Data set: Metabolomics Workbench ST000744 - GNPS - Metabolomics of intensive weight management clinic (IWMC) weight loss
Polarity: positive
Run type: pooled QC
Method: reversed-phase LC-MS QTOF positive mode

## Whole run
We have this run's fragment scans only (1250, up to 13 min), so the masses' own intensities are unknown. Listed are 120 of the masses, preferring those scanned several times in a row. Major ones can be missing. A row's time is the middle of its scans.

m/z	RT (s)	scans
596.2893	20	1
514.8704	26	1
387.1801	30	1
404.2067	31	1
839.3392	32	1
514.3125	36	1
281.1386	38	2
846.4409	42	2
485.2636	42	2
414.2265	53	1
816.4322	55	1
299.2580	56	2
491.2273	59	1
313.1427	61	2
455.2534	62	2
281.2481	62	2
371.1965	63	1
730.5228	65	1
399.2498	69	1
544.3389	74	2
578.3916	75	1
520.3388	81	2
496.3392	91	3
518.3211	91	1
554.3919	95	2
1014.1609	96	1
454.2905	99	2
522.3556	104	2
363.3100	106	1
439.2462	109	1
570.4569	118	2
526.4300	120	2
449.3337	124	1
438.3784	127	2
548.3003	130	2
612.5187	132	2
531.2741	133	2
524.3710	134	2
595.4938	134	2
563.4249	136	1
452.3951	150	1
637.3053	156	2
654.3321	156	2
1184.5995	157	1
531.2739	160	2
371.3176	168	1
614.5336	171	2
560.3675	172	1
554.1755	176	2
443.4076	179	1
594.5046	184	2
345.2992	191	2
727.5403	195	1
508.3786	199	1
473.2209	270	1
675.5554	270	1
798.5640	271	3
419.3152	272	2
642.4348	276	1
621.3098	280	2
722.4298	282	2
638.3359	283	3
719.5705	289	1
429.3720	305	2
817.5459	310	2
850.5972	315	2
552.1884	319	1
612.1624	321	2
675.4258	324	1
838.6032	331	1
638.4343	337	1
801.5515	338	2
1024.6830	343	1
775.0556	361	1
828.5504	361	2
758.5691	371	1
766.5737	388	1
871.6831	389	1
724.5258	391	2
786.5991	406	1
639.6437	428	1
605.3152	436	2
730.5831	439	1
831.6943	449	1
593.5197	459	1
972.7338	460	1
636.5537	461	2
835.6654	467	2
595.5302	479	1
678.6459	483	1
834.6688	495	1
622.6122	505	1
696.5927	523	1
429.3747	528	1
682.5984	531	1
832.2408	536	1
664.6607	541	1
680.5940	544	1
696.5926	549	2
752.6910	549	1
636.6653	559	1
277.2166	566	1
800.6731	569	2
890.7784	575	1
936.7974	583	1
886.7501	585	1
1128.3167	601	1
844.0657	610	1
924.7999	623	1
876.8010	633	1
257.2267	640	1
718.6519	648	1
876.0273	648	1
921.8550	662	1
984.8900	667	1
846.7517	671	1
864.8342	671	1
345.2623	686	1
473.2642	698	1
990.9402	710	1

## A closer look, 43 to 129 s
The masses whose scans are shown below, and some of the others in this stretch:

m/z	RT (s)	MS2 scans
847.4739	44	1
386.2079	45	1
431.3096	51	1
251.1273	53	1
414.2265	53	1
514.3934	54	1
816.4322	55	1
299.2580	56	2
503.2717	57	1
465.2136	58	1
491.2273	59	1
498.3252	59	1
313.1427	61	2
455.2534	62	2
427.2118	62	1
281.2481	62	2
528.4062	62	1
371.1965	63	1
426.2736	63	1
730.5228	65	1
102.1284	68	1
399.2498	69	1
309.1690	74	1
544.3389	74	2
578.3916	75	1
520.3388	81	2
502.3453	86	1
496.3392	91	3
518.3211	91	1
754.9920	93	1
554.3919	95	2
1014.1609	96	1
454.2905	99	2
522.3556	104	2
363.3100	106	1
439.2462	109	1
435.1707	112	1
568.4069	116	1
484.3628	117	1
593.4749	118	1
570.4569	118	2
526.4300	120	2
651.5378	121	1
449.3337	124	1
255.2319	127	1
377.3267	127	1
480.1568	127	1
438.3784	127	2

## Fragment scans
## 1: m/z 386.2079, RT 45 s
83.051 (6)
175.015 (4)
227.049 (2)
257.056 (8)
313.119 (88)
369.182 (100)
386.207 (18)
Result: Best ion formula, uncertain: C19H33NO5P+. (p = 0.57).
Fragment ions: m/z 386.207 C19H33NO5P+ precursor; m/z 369.182 C19H30O5P+ (NH3 lost); m/z 313.119 C15H22O5P+ (C4H11N lost); m/z 175.015 C6H8O4P+

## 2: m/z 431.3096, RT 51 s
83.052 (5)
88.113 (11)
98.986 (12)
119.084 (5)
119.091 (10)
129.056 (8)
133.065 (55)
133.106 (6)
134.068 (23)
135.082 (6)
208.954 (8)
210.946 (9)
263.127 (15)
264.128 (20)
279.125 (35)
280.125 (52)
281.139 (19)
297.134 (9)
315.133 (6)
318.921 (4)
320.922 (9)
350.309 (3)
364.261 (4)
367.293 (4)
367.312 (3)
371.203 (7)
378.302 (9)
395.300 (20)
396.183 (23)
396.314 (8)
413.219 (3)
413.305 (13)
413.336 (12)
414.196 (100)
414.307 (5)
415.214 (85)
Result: Best ion formula, uncertain: C22H43N2O6+. The call may need more than this one scan.

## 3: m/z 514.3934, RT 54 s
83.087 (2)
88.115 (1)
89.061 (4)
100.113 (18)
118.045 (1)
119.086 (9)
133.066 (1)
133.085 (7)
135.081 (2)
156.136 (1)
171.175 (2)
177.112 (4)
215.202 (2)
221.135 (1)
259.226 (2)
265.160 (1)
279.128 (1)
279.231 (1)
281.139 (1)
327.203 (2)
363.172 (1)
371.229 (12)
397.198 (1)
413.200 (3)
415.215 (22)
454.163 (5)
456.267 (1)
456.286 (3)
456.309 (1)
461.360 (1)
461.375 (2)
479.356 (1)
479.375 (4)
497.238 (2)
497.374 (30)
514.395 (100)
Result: Best ion formula, uncertain: C25H56NO9+. A better scan would help confirm this.

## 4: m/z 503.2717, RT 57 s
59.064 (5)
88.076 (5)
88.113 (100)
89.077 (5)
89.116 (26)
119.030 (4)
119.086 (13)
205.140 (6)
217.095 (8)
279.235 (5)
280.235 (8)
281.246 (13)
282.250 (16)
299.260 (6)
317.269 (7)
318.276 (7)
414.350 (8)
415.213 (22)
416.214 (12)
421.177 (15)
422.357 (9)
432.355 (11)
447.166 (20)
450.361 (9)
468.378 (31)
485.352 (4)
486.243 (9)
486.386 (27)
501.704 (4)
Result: By mass alone: 119.086 C9H11+, 88.113 C5H14N+, 88.076 C4H10NO+.

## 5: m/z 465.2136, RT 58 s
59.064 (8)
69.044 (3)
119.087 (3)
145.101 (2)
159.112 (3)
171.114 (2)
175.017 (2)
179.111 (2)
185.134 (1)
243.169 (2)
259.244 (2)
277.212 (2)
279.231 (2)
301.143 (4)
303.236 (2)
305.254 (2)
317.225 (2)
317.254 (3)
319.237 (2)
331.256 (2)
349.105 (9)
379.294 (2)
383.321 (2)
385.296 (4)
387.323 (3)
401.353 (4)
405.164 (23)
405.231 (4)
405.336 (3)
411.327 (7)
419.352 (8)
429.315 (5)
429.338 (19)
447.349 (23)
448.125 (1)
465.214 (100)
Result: By mass alone: 145.101 C11H13+, 119.087 C9H11+, 69.044 C3H5N2+.

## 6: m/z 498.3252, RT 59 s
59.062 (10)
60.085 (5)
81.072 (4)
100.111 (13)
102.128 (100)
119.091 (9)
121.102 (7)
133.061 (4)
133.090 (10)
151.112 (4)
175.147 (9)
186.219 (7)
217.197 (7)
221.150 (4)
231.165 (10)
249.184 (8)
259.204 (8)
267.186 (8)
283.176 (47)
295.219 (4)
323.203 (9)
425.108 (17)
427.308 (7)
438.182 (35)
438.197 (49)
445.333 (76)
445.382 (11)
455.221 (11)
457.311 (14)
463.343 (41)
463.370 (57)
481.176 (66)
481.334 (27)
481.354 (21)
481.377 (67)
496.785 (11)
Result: By mass alone: 121.102 C9H13+, 102.128 C6H16N+, 100.111 C6H14N+.

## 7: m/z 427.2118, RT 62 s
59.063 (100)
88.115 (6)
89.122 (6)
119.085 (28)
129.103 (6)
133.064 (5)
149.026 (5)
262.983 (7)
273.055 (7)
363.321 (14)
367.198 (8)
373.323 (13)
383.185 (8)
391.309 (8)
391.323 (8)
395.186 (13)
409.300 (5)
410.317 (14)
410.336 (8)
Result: Mass differences fit CH4O to 395.186. By mass alone: 129.103 C6H13N2O+, 119.085 C9H11+.

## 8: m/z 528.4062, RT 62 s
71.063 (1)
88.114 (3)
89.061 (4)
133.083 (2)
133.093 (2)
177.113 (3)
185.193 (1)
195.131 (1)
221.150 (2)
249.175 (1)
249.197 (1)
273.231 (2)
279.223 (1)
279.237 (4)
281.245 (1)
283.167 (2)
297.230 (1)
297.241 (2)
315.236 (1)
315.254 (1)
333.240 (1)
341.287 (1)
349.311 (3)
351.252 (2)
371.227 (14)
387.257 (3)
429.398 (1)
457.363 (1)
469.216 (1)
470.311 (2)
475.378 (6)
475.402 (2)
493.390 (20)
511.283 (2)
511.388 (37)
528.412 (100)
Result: Best ion formula, uncertain: C26H58NO9+. The call may need more than this one scan.

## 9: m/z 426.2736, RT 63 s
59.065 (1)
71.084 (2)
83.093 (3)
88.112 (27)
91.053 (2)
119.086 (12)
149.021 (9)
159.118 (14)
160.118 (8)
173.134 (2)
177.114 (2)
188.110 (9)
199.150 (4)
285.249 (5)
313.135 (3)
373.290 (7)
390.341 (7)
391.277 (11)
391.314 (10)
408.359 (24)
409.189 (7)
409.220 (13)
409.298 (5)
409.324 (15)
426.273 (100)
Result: By mass alone: 119.086 C9H11+, 91.053 C7H7+, 88.112 C5H14N+.

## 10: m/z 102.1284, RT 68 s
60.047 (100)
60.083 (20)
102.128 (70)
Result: Best ion formula, uncertain: C6H16N+.

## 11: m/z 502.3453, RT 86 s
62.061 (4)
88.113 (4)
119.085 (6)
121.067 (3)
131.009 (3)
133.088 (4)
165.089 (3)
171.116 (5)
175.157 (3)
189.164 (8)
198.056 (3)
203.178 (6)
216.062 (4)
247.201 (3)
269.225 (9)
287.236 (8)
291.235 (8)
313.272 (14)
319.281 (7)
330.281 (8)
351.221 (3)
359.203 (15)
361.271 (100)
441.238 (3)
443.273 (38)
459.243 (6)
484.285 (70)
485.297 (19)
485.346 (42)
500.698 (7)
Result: Mass differences fit C3H9N to 443.273. By mass alone: 119.085 C9H11+.

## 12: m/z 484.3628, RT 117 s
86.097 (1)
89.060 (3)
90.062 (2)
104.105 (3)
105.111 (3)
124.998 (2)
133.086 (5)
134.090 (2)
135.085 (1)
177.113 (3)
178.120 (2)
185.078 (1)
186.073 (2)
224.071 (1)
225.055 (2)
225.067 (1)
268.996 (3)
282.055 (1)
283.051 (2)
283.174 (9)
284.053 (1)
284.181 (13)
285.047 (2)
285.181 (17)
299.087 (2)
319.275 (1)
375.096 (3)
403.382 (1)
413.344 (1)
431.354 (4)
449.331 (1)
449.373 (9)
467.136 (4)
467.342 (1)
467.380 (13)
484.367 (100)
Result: By mass alone: 89.060 C4H9O2+, 86.097 C5H12N+.

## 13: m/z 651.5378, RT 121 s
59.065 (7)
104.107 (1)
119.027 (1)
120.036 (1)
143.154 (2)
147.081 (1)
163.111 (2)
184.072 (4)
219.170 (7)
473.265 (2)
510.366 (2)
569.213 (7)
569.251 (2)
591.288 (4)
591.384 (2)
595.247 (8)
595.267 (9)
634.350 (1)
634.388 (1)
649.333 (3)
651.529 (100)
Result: By mass alone: 143.154 C8H19N2+, 104.107 C5H14NO+.

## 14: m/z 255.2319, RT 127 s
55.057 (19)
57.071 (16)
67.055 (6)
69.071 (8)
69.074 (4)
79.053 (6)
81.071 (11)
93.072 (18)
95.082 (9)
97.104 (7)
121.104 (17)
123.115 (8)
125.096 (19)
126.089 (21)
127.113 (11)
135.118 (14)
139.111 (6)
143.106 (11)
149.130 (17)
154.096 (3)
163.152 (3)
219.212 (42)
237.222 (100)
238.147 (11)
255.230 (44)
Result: C16H31O2+; most likely C16H30O2 as [M+H]+. No structure assigned.

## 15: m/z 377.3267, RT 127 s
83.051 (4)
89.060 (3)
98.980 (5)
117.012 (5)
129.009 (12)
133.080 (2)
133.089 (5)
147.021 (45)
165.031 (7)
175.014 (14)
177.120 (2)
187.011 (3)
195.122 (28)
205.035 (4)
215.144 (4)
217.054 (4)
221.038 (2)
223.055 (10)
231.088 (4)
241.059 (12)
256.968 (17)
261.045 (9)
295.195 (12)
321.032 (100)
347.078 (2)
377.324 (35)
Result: Best ion formula, uncertain: C21H45O5+.

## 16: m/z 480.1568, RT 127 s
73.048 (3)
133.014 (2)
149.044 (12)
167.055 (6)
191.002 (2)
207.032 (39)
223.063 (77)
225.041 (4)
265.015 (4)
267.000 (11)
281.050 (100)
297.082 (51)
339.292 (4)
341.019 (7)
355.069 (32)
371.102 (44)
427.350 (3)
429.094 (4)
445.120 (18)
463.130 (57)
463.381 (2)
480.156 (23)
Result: Mass differences fit NH3 to 463.130, H2O + NH3 to 445.120.

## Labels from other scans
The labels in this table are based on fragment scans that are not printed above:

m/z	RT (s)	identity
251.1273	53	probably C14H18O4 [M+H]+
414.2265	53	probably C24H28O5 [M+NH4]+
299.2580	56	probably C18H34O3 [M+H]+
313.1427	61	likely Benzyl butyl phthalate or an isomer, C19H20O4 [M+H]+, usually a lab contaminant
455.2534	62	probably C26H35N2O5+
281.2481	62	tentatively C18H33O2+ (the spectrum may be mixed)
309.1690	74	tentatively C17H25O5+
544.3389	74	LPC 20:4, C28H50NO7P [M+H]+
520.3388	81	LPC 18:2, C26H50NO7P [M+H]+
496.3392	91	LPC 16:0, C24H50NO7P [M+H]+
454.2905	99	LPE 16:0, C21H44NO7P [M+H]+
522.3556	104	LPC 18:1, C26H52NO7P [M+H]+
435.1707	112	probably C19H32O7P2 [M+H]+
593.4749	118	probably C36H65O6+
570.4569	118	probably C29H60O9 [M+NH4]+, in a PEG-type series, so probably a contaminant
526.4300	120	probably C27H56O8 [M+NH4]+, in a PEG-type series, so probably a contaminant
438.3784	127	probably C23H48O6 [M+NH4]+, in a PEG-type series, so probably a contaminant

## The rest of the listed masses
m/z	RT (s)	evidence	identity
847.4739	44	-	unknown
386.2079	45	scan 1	tentatively C19H33NO5P+
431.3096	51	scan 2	tentatively C22H43N2O6+
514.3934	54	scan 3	tentatively C25H56NO9+
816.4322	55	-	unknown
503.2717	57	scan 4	unknown
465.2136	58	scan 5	unknown
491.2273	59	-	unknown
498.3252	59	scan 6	unknown
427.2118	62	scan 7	unknown
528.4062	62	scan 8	tentatively C26H58NO9+
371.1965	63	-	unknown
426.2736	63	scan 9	unknown
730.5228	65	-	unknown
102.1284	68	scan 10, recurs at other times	tentatively C6H16N+ (perhaps background, or a peak's tail)
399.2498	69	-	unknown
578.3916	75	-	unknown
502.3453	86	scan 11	unknown
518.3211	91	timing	probably [M+Na]+ of the molecule that gives 496.3392 (LPC 16:0)
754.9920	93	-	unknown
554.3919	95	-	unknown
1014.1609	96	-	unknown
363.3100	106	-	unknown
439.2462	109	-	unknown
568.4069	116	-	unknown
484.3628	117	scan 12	unknown
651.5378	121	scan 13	unknown
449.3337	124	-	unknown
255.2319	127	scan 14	probably C16H30O2 [M+H]+
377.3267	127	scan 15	tentatively C21H45O5+
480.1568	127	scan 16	unknown

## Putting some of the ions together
- At 91 s, 2 masses probably come from one molecule, LPC 16:0 (C24H50NO7P): 496.3392 [M+H]+ and 518.3211 [M+Na]+.